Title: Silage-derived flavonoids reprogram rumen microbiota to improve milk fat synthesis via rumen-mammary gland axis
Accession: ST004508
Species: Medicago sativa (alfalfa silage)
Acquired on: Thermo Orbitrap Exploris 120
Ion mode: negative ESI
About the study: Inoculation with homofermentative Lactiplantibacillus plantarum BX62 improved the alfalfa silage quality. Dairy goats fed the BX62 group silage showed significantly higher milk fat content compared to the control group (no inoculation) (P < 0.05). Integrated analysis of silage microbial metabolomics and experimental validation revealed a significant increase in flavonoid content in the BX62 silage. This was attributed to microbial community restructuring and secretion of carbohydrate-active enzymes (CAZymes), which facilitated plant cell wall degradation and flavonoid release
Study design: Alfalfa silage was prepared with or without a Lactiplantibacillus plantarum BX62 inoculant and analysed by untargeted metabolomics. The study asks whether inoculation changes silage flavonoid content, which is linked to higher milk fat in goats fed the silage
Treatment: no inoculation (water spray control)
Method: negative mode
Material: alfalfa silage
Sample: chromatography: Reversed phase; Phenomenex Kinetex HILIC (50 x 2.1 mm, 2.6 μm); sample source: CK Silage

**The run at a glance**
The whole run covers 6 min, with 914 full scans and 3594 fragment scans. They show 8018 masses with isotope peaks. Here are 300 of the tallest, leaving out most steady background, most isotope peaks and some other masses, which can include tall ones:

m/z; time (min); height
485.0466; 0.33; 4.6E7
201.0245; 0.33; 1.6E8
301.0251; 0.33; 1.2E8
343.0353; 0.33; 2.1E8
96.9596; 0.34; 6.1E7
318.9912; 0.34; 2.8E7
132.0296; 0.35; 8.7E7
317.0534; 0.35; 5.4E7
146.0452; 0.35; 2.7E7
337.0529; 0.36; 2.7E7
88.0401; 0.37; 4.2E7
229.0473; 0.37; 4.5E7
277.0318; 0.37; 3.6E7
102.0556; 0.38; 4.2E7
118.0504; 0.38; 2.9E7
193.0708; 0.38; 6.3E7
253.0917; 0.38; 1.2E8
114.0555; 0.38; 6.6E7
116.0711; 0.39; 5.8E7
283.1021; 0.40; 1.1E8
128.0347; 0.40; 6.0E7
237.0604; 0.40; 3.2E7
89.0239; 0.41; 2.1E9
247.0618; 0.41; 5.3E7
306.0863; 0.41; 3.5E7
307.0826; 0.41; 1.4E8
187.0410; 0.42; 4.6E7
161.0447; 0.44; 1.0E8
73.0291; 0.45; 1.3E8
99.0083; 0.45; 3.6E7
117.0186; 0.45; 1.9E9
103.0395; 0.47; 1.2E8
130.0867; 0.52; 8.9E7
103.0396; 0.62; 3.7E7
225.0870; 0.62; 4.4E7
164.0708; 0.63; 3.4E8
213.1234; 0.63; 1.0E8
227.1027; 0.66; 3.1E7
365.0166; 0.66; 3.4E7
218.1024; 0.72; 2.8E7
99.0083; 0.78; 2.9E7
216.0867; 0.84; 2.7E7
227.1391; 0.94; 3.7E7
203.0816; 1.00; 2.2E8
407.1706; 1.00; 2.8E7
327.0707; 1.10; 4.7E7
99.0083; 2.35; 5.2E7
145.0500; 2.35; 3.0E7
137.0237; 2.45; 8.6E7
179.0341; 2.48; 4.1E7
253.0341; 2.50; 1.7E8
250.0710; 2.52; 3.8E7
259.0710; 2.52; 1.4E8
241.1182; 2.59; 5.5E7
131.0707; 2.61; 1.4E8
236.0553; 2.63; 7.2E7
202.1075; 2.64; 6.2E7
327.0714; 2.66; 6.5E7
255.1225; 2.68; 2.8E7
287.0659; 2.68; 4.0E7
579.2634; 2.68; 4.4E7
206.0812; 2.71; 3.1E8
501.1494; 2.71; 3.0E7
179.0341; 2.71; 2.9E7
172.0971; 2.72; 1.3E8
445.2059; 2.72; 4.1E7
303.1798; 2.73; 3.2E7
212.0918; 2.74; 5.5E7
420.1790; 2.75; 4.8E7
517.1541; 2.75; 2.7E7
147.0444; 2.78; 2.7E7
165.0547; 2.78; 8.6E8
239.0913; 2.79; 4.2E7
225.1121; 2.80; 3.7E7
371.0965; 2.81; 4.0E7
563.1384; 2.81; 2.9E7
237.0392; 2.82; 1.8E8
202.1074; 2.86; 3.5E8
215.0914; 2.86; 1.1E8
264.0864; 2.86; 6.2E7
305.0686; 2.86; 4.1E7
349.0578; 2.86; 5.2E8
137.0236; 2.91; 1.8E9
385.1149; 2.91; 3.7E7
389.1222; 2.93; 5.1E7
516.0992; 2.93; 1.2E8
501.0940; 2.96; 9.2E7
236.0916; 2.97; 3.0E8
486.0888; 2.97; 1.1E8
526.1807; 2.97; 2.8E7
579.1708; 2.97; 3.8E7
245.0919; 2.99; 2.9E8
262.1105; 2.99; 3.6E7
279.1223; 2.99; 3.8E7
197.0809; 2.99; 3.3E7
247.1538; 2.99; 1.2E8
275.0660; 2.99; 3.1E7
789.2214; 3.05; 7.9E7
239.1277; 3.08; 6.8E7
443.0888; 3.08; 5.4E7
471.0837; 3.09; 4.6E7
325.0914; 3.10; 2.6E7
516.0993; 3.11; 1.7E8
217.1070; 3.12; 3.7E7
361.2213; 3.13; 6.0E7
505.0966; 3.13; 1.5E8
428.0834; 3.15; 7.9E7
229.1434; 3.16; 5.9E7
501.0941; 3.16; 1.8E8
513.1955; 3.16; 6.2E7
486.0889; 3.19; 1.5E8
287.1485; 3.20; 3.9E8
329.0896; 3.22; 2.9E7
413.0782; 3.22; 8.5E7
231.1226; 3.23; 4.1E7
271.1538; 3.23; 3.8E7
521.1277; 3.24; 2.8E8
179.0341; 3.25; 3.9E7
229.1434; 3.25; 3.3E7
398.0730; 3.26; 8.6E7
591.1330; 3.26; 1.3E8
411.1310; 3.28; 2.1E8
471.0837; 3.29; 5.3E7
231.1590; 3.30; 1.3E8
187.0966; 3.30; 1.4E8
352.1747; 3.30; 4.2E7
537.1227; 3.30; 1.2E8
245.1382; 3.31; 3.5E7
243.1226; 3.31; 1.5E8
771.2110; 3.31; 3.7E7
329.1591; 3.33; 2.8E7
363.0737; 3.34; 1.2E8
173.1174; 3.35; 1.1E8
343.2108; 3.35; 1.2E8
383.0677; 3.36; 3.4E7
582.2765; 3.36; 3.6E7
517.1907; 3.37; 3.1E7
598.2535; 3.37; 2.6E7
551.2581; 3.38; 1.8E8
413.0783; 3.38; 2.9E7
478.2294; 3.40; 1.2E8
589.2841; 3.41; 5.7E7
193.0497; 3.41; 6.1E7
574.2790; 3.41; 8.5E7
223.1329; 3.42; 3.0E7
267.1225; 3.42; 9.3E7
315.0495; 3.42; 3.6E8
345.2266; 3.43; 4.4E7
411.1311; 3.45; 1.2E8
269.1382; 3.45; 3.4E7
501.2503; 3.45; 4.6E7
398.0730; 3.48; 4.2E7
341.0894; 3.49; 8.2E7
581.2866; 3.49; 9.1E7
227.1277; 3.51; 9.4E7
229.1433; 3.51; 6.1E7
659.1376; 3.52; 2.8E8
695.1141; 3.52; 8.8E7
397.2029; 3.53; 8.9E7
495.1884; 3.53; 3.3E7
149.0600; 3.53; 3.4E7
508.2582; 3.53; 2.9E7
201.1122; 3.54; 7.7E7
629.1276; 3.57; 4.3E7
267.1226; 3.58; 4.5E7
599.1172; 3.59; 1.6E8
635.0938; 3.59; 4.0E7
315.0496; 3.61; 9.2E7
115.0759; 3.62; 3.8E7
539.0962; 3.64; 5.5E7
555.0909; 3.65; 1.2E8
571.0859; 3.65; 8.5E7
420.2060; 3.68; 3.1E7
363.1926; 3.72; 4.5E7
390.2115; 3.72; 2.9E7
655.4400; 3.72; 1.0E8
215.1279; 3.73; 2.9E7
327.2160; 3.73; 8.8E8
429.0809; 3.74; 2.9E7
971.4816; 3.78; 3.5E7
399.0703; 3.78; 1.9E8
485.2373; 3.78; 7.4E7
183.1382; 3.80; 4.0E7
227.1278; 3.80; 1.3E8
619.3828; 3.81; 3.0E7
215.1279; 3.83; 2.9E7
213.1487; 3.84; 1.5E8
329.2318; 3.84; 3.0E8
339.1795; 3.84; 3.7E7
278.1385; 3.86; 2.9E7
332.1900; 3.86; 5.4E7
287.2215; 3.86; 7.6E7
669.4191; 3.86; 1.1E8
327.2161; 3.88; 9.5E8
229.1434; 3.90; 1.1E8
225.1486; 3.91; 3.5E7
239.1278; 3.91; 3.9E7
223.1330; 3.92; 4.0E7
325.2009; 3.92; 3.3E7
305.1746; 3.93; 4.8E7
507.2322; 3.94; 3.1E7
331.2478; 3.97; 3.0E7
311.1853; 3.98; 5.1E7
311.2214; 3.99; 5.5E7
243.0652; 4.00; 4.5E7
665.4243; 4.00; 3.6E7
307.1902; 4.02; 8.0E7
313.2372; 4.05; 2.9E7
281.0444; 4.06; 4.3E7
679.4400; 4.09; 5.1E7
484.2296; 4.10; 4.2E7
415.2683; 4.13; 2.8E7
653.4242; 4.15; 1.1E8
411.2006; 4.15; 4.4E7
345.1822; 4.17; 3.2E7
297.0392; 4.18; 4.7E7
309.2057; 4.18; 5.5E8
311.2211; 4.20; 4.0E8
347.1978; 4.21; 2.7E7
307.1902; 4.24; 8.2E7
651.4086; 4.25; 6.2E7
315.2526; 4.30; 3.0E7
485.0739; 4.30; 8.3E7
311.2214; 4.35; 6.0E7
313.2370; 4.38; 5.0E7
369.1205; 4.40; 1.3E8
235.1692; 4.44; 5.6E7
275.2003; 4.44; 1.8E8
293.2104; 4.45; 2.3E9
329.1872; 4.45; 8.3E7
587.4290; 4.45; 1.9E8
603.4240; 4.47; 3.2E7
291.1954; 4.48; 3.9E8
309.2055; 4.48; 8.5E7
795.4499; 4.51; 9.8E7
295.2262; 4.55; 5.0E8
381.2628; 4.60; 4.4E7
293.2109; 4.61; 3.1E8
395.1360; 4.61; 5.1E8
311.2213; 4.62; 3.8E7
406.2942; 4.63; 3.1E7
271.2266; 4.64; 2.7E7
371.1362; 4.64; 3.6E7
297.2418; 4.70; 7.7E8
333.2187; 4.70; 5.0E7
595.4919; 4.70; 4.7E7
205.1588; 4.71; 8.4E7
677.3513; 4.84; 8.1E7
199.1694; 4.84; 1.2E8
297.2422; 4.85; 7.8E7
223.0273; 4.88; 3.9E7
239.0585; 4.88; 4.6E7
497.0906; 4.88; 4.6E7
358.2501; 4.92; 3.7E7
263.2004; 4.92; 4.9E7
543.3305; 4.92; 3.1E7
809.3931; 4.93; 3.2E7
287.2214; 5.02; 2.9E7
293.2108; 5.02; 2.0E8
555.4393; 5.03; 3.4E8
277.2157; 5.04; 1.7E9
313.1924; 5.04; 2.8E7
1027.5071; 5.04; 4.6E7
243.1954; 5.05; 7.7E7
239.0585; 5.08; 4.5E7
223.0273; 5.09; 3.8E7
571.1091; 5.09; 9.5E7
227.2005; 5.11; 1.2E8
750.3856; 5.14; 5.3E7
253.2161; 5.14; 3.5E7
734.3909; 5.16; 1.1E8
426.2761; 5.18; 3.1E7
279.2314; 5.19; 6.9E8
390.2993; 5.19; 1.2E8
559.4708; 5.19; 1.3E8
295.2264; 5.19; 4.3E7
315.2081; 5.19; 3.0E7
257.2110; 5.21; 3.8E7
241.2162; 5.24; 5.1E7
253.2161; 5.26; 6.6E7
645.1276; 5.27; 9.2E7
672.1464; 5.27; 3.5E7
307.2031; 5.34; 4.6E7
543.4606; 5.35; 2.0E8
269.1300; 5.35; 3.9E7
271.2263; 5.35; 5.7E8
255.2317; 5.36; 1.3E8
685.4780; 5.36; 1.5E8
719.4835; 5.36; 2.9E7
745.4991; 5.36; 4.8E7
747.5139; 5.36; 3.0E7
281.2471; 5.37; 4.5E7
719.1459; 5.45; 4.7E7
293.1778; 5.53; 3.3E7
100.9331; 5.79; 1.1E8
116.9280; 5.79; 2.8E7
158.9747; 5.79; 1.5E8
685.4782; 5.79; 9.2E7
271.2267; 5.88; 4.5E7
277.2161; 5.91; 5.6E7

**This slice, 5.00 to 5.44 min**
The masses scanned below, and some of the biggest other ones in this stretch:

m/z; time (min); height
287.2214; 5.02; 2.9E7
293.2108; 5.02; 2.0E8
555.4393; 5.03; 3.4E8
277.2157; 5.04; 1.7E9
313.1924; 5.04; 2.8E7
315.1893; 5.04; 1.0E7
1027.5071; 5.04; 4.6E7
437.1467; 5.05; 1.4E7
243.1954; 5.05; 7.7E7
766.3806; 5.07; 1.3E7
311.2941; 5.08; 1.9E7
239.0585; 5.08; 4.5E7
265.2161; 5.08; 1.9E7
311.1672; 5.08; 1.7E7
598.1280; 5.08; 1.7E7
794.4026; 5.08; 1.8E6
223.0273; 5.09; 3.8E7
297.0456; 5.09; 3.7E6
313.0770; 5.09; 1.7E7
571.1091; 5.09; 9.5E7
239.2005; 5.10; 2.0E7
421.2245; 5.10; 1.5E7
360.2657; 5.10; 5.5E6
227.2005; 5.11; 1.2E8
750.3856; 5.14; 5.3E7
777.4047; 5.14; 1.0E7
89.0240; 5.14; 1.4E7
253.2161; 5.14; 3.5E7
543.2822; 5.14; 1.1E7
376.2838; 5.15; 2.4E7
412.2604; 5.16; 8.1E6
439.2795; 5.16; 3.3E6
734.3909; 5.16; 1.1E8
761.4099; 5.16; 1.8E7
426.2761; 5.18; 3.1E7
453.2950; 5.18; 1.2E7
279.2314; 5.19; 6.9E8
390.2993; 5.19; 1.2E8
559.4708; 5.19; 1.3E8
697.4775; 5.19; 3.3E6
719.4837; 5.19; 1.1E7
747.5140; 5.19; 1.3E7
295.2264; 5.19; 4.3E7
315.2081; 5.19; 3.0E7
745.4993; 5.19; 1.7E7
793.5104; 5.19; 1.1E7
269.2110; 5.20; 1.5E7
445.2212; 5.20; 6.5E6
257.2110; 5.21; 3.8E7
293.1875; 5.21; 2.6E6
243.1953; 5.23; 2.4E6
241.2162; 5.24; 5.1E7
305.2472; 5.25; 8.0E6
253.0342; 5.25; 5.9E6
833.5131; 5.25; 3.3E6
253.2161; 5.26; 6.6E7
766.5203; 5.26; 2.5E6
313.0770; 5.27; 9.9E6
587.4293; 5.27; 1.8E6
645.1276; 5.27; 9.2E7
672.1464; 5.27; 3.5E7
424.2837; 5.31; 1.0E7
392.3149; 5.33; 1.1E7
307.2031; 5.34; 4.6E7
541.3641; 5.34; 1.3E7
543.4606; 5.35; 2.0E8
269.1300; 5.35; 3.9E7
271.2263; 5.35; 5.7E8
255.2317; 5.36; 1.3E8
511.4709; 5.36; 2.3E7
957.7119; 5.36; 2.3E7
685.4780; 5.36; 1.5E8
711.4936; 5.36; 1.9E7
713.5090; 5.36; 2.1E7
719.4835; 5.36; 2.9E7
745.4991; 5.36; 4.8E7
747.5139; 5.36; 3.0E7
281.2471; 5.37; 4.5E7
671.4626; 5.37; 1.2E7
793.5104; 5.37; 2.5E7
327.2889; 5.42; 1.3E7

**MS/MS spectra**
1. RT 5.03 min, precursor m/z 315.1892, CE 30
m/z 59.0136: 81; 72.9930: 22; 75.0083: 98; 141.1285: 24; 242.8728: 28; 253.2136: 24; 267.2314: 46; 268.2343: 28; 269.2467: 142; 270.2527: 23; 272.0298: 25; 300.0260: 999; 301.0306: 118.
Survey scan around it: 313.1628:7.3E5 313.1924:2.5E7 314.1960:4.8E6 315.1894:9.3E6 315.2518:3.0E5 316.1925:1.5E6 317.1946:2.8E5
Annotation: Fragments with one fitting formula: 75.0083 C2H3O3-, 59.0136 C2H3O2-. No confident formula. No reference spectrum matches.

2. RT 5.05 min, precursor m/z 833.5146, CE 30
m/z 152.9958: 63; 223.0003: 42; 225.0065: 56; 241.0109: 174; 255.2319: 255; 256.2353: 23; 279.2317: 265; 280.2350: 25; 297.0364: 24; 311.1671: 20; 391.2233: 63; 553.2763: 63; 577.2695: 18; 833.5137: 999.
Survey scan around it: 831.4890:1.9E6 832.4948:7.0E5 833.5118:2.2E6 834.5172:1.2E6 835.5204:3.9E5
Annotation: PI 16:0_18:2, C43H79O13P, [M-H]-; phosphatidylinositol by its class-specific fragments.
Peaks:
  833.5137 C43H78O13P- precursor
  553.2763 C25H46O11P-
  391.2233 C19H36O6P-
  297.0364 C9H14O9P-
  279.2317 C18H31O2-
  255.2319 C16H31O2-
  241.0109 C6H10O8P-
  223.0003 C6H8O7P-
  152.9958 C3H6O5P-

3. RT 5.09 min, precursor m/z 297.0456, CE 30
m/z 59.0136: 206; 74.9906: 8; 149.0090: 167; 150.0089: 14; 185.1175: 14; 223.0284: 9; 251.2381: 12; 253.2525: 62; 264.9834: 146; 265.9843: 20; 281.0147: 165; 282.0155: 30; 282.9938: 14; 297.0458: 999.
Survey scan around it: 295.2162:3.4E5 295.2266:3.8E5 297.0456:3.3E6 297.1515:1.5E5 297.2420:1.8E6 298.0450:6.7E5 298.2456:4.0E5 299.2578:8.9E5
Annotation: Fragments with one fitting formula: 59.0136 C2H3O2-. Ranked ion formulas (unconfirmed): C10H17O6S2-, score 0.28. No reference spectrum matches.

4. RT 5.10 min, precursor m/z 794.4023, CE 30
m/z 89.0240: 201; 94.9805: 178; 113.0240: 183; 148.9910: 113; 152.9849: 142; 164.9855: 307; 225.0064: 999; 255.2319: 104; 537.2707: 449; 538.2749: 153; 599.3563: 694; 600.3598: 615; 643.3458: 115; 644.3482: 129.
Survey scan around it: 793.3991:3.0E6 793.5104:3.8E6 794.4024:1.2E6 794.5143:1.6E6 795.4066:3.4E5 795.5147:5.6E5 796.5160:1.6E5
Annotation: Fragments with one fitting formula: 113.0240 C5H5O3-, 89.0240 C3H5O3-. No confident formula. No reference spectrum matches. The spectrum may be mixed.

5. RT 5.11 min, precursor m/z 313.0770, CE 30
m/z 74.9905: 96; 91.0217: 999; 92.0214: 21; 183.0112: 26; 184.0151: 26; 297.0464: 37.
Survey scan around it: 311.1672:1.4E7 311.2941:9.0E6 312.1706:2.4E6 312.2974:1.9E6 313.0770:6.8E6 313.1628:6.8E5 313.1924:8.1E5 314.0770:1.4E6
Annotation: Ranked ion formulas (unconfirmed): C14H18ClN2O2S-, score 0.45; C11H21O6S2-, score 0.11. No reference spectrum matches.

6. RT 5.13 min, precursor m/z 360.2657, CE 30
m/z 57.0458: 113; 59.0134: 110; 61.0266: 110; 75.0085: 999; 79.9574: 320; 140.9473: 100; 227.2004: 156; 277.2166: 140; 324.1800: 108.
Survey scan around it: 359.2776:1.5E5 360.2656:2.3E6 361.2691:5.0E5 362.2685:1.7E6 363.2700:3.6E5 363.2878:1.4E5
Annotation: Fragments with one fitting formula: 75.0085 C2H3O3-, 59.0134 C2H3O2-, 57.0458 C2H5N2-. No confident formula. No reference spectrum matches.

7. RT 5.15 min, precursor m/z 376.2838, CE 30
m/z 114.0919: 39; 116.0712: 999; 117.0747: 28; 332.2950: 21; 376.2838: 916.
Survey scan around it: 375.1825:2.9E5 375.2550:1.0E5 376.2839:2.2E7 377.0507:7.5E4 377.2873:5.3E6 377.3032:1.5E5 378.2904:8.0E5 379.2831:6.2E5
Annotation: Likely the lipid FA 18:3 amide of valine (C23H39NO3, [M-H]-). (p = 0.75).
Peaks:
  376.2838 C23H38NO3- precursor
  116.0712 C5H10NO2-

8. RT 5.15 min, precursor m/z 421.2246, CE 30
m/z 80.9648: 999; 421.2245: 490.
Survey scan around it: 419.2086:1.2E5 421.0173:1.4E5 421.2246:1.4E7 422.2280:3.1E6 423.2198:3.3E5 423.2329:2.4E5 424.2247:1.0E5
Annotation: C20H37O7S-; most likely C20H38O7S as [M-H]-. No structure assigned. (p = 0.92). Class: Fatty Acyls. This scan alone may not settle the call.
Peaks:
  421.2245 C20H37O7S- precursor
  80.9648 HO3S-

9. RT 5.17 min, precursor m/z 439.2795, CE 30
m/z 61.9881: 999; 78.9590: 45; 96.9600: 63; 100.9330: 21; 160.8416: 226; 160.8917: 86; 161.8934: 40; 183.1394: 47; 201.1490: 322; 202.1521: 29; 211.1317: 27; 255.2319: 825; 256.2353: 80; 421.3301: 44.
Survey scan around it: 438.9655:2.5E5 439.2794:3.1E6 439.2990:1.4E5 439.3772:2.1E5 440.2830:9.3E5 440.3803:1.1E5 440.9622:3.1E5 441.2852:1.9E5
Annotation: Elutes with scan 7, and the two masses fit one molecule, C23H39NO3, as [M-H]- there and [M+NO3]- here. Without that clue: Ranked ion formulas (unconfirmed): C23H39N2O6-, score 0.55. Under C23H39N2O6-: fragments: 255.2319 C16H31O2-, 201.1490 C11H21O3-. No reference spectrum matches.

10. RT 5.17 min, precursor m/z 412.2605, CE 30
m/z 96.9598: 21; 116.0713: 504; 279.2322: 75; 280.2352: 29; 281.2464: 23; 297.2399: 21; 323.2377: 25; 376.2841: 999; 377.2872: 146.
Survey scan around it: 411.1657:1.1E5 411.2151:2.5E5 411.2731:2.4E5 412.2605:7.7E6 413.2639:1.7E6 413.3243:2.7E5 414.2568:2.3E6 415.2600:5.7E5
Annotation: Appears at about the same time as scan 7, and together they fit one molecule, C23H39NO3, as [M-H]- there and [M+Cl]- here. So this ion is probably C23H39ClNO3-.
Peaks:
  376.2841 C23H38NO3- (loss of HCl)
  279.2322 C18H31O2-
  116.0713 C5H10NO2-

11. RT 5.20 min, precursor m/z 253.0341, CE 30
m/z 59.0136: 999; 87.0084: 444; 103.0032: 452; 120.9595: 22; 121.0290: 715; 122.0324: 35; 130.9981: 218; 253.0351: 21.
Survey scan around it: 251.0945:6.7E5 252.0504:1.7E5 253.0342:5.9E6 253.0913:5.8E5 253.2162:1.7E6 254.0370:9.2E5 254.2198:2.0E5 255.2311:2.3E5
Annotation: Ion formula C11H9O7-; adduct and structure open. (p = 1.00). Class: Benzene and substituted derivatives.
Peaks:
  253.0351 C11H9O7- precursor
  130.9981 C4H3O5-
  121.0290 C7H5O2-
  103.0032 C3H3O4-
  87.0084 C3H3O3-
  59.0136 C2H3O2-

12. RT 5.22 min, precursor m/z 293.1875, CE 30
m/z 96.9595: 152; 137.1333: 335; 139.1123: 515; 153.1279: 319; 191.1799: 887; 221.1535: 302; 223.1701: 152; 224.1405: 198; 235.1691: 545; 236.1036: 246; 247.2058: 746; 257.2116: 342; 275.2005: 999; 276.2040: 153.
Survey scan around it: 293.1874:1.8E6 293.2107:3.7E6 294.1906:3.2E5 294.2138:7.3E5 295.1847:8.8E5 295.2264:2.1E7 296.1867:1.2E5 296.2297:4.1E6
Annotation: Ion formula C15H30ClO3-; adduct and structure open. This ion alone may not settle the call. The spectrum may be mixed.

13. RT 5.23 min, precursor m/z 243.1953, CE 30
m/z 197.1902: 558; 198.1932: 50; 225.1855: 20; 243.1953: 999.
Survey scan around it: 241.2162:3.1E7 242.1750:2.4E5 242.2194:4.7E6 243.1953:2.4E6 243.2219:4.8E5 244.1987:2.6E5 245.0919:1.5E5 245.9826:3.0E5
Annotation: Ion formula C14H27O3-; adduct and structure open. (p = 1.00). Class: Fatty Acyls.
Peaks:
  243.1953 C14H27O3- precursor
  197.1902 C13H25O- (loss of CH2O2)

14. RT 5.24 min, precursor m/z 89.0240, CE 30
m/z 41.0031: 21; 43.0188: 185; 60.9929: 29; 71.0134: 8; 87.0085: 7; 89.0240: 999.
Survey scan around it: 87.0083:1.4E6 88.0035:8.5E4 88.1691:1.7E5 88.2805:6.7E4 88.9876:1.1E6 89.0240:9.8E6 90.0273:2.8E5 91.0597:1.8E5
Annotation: Ion formula C3H5O3-; adduct and structure open. Possibly formed in the source. (p = 1.00).
Peaks:
  89.0240 C3H5O3- precursor
  71.0134 C3H3O2- (loss of H2O)
  60.9929 CHO3- (loss of C2H4)
  43.0188 C2H3O- (loss of CH2O2)
  41.0031 C2HO- (loss of CH4O2)

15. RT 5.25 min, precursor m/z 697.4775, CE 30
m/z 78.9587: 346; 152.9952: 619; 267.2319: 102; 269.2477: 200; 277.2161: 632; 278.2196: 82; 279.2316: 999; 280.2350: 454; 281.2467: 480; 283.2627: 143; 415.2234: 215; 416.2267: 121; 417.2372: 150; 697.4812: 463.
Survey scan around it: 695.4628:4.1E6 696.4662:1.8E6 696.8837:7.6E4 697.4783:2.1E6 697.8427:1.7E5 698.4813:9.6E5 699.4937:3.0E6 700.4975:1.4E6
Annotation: Level 3: PA 18:1_18:2 | C39H71O8P | [M-H]-.
Peaks:
  697.4812 C39H70O8P- precursor
  415.2234 C21H36O6P-
  283.2627 C18H35O2-
  281.2467 C18H33O2-
  279.2316 C18H31O2-
  277.2161 C18H29O2-
  269.2477 C17H33O2-
  267.2319 C17H31O2-
  152.9952 C3H6O5P-
  78.9587 O3P-

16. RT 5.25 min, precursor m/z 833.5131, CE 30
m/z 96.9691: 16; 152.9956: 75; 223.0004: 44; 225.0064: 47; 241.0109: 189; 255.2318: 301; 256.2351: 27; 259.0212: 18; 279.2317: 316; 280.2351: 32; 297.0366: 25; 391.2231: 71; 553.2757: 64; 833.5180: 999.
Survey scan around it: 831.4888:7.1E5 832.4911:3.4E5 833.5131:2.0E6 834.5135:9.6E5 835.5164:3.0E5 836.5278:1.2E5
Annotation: phosphatidylinositol; PI 16:0_18:2; C43H79O13P; [M-H]-.
Peaks:
  833.5180 C43H78O13P- precursor
  553.2757 C25H46O11P-
  391.2231 C19H36O6P-
  297.0366 C9H14O9P-
  279.2317 C18H31O2-
  259.0212 C6H12O9P-
  255.2318 C16H31O2-
  241.0109 C6H10O8P-
  223.0004 C6H8O7P-
  152.9956 C3H6O5P-
  96.9691 H2O4P-

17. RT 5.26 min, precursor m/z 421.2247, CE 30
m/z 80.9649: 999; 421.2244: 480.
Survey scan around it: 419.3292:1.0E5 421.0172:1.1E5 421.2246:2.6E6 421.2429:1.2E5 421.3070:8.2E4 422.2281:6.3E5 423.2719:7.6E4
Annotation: C20H37O7S-; most likely C20H38O7S as [M-H]-. No structure assigned. (p = 0.99). Class: Fatty Acyls.
Peaks:
  421.2244 C20H37O7S- precursor
  80.9649 HO3S-

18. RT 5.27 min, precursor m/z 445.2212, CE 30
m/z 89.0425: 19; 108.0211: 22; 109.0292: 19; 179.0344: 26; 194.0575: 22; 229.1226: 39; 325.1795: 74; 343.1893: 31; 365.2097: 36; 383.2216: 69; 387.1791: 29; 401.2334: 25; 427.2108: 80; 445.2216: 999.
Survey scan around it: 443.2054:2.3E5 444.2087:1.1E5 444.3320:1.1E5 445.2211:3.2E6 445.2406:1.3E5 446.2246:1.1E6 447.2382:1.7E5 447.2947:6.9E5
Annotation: C25H33O7-; most likely C25H34O7 as [M-H]-. No structure assigned. (p = 0.96).
Peaks:
  445.2216 C25H33O7- precursor
  427.2108 C25H31O6- (loss of H2O)
  387.1791 C22H27O6- (loss of C3H6O)
  383.2216 C24H31O4- (loss of CH2O3)
  365.2097 C24H29O3- (loss of CH4O4)
  343.1893 C21H27O4-
  325.1795 C21H25O3-
  229.1226 C15H17O2-
  194.0575 C10H10O4-•
  179.0344 C9H7O4-
  109.0292 C6H5O2-
  108.0211 C6H4O2-•

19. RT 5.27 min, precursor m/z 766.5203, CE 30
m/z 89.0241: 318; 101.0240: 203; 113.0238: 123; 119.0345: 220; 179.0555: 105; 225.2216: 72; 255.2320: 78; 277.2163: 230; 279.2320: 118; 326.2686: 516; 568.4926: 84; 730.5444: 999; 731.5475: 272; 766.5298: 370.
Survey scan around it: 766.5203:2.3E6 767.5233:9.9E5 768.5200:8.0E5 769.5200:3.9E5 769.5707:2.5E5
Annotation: C40H77ClNO10-; most likely C40H77NO10 as [M+Cl]-. No structure assigned. (p = 0.89). Class: Sphingolipids.
Peaks:
  766.5298 C40H77ClNO10- precursor
  730.5444 C40H76NO10- (loss of HCl)
  568.4926 C34H66NO5-
  326.2686 C19H36NO3-
  279.2320 C18H31O2-
  277.2163 C18H29O2-
  255.2320 C16H31O2-
  225.2216 C15H29O-
  179.0555 C6H11O6-
  119.0345 C4H7O4-
  113.0238 C5H5O3-
  101.0240 C4H5O3-
  89.0241 C3H5O3-

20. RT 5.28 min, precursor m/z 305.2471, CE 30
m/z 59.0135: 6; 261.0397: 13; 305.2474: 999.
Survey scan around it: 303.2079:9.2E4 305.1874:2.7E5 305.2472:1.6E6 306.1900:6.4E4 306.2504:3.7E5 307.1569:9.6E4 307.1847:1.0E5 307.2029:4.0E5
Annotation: Ion formula C20H33O2-; adduct and structure open. This scan alone may not settle the call.

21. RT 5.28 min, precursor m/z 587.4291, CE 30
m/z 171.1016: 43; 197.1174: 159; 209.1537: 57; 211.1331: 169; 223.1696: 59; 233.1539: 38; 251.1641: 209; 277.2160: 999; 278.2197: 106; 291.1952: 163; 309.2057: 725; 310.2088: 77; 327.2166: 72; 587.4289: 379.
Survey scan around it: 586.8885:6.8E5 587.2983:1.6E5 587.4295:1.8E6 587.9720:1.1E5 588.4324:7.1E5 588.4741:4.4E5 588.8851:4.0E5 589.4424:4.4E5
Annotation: Best ion formula, uncertain: C36H59O6-. (p = 0.51).
Peaks:
  587.4289 C36H59O6- precursor
  327.2166 C18H31O5-
  309.2057 C18H29O4-
  291.1952 C18H27O3-
  277.2160 C18H29O2-
  251.1641 C15H23O3-
  223.1696 C14H23O2-
  211.1331 C12H19O3-
  209.1537 C13H21O2-
  197.1174 C11H17O3-
  171.1016 C9H15O3-

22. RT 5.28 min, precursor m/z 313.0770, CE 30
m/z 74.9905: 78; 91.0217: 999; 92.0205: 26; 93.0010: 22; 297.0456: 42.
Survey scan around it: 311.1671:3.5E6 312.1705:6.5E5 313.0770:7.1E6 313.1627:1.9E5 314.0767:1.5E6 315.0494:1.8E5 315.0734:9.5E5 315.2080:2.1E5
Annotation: Ranked ion formulas (unconfirmed): C11H21O6S2-, score 0.33. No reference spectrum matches.

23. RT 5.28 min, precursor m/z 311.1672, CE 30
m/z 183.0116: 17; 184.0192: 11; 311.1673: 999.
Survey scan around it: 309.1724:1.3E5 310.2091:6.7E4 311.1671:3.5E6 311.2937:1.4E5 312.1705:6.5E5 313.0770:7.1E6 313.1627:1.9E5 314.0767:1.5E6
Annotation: C17H27O3S-; most likely C17H28O3S as [M-H]-. No structure assigned. (p = 1.00). Class: Benzene and substituted derivatives.
Peaks:
  311.1673 C17H27O3S- precursor
  184.0192 C8H8O3S-•
  183.0116 C8H7O3S-
Chance of each structure for C17H28O3S [M-H]-:
  4-undecan-2-ylbenzenesulfonic acid, CCCCCCCCCC(C)c1ccc(S(=O)(=O)O)cc1 19%
  something else 81%

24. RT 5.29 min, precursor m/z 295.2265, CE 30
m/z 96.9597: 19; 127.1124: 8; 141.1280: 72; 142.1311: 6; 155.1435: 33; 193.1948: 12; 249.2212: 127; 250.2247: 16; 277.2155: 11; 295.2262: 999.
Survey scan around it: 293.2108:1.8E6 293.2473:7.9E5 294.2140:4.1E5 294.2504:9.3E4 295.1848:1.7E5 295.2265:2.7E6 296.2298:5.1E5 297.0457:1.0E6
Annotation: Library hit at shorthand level: FA 18:2;O | C18H32O3 | [M-H]-.
Peaks:
  295.2262 C18H31O3- precursor
  277.2155 C18H29O2- (loss of H2O)
  249.2212 C17H29O- (loss of CH2O2)
  155.1435 C10H19O-
  141.1280 C9H17O-
  127.1124 C8H15O-

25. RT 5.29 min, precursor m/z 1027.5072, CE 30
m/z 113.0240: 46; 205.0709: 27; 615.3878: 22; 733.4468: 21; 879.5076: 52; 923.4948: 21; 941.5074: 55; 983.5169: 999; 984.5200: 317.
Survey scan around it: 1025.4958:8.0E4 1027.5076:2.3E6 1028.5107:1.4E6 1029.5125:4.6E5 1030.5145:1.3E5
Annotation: C51H79O21-; most likely C51H80O21 as [M-H]-. No structure assigned. (p = 0.98).
Peaks:
  983.5169 C50H79O19- (loss of CO2)
  941.5074 C48H77O18- (loss of C3H2O3)
  879.5076 C47H75O15-
  113.0240 C5H5O3-
Chance of each structure for C51H80O21 [M-H]-:
  3-(4'O-Malonyl)Rha(1-2)Gal(1-2)GluA-Soyasaponenol B( NMR), CC1OC(OC2C(OC3C(OC4CCC5(C)C(CCC6(C)C5CC=C5C7CC(C)(C)CC(O)C7(C)CCC56C)C4(C)CO)OC(C(=O)O)C(O)C3O)OC(CO)C(O)C2O)C(O)C(O)C1OC(=O)CC(=O)O 16%
  CC1OC(OC2CCC3(C)C(CCC4(C)C3C=CC35OCC6(CCC(C)(C)CC63)C(O)CC45C)C2(C)CO)C(OC2OC(COC(=O)CC(=O)O)C(O)C(O)C2O)C(OC2OC(CO)C(O)C(O)C2O)C1O 6%
  something else 78%

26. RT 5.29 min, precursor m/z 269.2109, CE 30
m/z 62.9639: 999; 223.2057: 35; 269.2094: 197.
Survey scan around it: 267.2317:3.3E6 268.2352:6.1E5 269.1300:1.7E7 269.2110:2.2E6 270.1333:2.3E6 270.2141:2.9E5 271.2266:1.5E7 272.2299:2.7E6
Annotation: Ion formula C16H29O3-; adduct and structure open. This scan alone may not settle the call. The spectrum may be mixed.

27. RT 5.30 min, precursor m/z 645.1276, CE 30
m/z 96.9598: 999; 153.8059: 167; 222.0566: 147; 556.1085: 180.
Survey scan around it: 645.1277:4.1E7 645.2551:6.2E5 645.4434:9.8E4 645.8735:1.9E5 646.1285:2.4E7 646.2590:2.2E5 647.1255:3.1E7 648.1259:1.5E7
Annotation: Reads as inorganic or metal-containing ion. (p = 0.65)

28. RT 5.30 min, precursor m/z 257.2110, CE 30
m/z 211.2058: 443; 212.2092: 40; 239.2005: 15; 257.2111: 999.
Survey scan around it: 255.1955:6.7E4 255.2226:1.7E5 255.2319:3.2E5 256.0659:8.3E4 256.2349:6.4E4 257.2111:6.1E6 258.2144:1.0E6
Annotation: Ion formula C15H29O3-; adduct and structure open. (p = 1.00). Class: Fatty Acyls.
Peaks:
  257.2111 C15H29O3- precursor
  211.2058 C14H27O- (loss of CH2O2)

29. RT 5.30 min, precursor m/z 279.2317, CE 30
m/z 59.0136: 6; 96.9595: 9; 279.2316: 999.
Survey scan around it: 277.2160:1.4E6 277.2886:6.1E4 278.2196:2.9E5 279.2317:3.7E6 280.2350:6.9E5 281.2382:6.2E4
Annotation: Best ion formula, uncertain: C18H31O2-. Possibly formed in the source.

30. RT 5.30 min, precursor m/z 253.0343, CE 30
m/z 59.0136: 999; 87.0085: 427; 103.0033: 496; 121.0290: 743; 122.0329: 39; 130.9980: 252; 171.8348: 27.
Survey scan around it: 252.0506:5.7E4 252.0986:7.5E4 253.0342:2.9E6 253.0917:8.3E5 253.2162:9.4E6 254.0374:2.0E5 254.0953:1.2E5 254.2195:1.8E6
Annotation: Ion formula C11H9O7-; adduct and structure open. (p = 1.00).
Peaks:
  130.9980 C4H3O5-
  121.0290 C7H5O2-
  103.0033 C3H3O4-
  87.0085 C3H3O3-
  59.0136 C2H3O2-

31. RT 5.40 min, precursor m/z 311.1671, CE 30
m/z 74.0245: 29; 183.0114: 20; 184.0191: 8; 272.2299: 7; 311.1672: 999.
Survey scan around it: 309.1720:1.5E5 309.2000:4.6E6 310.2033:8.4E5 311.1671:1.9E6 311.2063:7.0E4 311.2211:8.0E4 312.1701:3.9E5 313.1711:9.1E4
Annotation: Best ion formula, uncertain: C17H27O3S-.

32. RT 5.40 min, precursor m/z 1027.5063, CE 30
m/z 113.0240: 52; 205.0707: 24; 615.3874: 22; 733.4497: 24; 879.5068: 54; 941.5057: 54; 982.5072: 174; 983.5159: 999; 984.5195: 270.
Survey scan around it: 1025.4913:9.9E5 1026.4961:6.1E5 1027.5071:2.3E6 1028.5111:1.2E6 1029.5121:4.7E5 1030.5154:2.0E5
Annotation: C51H79O21-; most likely C51H80O21 as [M-H]-. No structure assigned. (p = 0.98). Class: Prenol lipids.
Peaks:
  983.5159 C50H79O19- (loss of CO2)
  982.5072 C50H78O19-•
  941.5057 C48H77O18- (loss of C3H2O3)
  879.5068 C47H75O15-
  113.0240 C5H5O3-
Chance of each structure for C51H80O21 [M-H]-:
  3-(4'O-Malonyl)Rha(1-2)Gal(1-2)GluA-Soyasaponenol B( NMR), CC1OC(OC2C(OC3C(OC4CCC5(C)C(CCC6(C)C5CC=C5C7CC(C)(C)CC(O)C7(C)CCC56C)C4(C)CO)OC(C(=O)O)C(O)C3O)OC(CO)C(O)C2O)C(O)C(O)C1OC(=O)CC(=O)O 16%
  CC1OC(OC2CCC3(C)C(CCC4(C)C3C=CC35OCC6(CCC(C)(C)CC63)C(O)CC45C)C2(C)CO)C(OC2OC(COC(=O)CC(=O)O)C(O)C(O)C2O)C(OC2OC(CO)C(O)C(O)C2O)C1O 6%
  something else 78%

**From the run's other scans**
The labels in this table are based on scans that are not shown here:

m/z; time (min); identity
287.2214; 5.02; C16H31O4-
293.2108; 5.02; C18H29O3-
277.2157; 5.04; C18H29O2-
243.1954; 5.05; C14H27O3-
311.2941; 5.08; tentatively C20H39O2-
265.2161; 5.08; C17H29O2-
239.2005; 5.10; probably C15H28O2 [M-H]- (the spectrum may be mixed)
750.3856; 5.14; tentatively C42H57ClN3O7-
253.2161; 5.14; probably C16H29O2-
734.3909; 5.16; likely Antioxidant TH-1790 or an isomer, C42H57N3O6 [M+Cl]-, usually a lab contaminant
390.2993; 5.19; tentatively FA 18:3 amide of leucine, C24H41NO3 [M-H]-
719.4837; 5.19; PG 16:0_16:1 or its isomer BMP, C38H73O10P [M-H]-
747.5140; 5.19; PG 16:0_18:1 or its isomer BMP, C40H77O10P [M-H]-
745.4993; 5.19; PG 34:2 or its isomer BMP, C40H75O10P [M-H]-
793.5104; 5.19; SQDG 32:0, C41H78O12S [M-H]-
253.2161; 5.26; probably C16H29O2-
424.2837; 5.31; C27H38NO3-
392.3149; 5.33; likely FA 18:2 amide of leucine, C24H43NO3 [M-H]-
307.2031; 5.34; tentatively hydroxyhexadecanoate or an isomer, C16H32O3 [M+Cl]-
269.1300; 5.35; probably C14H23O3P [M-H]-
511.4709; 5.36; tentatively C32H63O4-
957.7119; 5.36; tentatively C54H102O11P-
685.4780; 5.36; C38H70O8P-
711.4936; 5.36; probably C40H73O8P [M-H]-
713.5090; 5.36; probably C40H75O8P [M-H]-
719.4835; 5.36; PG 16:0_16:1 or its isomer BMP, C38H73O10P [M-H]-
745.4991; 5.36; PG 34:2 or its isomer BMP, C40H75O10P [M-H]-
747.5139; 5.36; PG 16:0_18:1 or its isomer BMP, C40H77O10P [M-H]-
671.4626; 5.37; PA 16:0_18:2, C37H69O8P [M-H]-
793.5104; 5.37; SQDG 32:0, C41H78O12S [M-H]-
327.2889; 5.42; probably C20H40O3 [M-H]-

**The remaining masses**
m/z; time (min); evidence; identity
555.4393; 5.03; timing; probably [2M-H]- of the molecule that gives 277.2157 (C18H30O2)
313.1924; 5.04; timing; probably [M+Cl]- of the molecule that gives 277.2157 (C18H30O2)
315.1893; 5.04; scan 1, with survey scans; probably an isotope peak of 313.1924
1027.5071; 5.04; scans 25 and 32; probably C51H80O21 [M-H]-
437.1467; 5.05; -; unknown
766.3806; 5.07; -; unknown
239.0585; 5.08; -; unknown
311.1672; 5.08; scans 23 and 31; probably C17H28O3S [M-H]-
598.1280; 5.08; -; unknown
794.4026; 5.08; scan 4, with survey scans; probably an isotope peak of 793.3993
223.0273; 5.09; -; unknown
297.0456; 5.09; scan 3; unknown
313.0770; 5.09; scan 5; unknown
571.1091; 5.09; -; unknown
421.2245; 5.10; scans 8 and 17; probably C20H38O7S [M-H]-
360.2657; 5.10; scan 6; unknown
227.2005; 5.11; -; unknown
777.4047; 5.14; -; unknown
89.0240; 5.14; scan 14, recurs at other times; C3H5O3- (perhaps background, or a peak's tail)
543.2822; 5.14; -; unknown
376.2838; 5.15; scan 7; likely FA 18:3 amide of valine, C23H39NO3 [M-H]-
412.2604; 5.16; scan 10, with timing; probably [M+Cl]- of the molecule that gives 376.2838 (likely FA 18:3 amide of valine)
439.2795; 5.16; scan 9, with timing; probably [M+NO3]- of the molecule that gives 376.2838 (likely FA 18:3 amide of valine)
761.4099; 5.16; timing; probably [M+NO3]- of the molecule that gives 734.3909 (likely Antioxidant TH-1790 or an isomer), usually a lab contaminant
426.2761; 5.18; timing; probably [M+Cl]- of the molecule that gives 390.2993 (tentatively FA 18:3 amide of leucine)
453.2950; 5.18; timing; probably [M+NO3]- of the molecule that gives 390.2993 (tentatively FA 18:3 amide of leucine)
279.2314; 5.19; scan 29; tentatively C18H31O2-, which with 315.2081 and 559.4708 fits [M-H]- of C18H32O2
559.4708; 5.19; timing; probably [2M-H]- of the molecule that gives 279.2314 (tentatively C18H32O2)
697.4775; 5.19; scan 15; PA 18:1_18:2, C39H71O8P [M-H]-
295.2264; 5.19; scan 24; putatively FA 18:2;O, C18H32O3 [M-H]-
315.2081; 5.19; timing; probably [M+Cl]- of the molecule that gives 279.2314 (tentatively C18H32O2)
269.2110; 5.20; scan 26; probably C16H29O3- (the spectrum may be mixed)
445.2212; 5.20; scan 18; probably C25H34O7 [M-H]-
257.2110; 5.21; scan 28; C15H29O3-
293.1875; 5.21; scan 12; probably C15H30ClO3- (the spectrum may be mixed)
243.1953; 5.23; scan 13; C14H27O3-
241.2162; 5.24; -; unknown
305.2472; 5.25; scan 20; probably C20H33O2-
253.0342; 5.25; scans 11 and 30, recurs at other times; C11H9O7- (perhaps background, or a peak's tail)
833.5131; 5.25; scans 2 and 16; PI 16:0_18:2, C43H79O13P [M-H]-
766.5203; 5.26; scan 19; probably C40H77NO10 [M+Cl]-
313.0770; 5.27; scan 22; unknown
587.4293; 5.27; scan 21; tentatively C36H59O6-
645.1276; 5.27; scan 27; probably an inorganic or metal-containing ion
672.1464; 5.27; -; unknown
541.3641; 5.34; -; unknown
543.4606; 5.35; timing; probably [2M-H]- of the molecule that gives 307.2031 (tentatively hydroxyhexadecanoate or an isomer)
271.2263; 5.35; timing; probably [M-H]- of the molecule that gives 307.2031 (tentatively hydroxyhexadecanoate or an isomer)
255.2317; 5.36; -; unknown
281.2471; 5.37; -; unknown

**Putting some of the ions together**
- At 5.04 min, 3 masses probably come from one molecule, C18H30O2: 277.2157 [M-H]-, 313.1924 [M+Cl]- and 555.4393 [2M-H]-.
- At 5.15 min, 3 masses probably come from one molecule, likely FA 18:3 amide of valine (C23H39NO3): 376.2838 [M-H]-, 412.2604 [M+Cl]- and 439.2795 [M+NO3]-.
- At 5.16 min, 2 masses probably come from one molecule, likely Antioxidant TH-1790 or an isomer (C42H57N3O6), usually a lab contaminant: 734.3909 [M+Cl]- and 761.4099 [M+NO3]-.
- At 5.19 min, 3 masses probably come from one molecule, tentatively FA 18:3 amide of leucine (C24H41NO3): 390.2993 [M-H]-, 426.2761 [M+Cl]- and 453.2950 [M+NO3]-.
- At 5.19 min, 3 masses probably come from one molecule, C18H32O2: 279.2314 [M-H]-, 315.2081 [M+Cl]- and 559.4708 [2M-H]-.
- At 5.34 min, 3 masses probably come from one molecule, tentatively hydroxyhexadecanoate or an isomer (C16H32O3): 307.2031 [M+Cl]-, 271.2263 [M-H]- and 543.4606 [2M-H]-.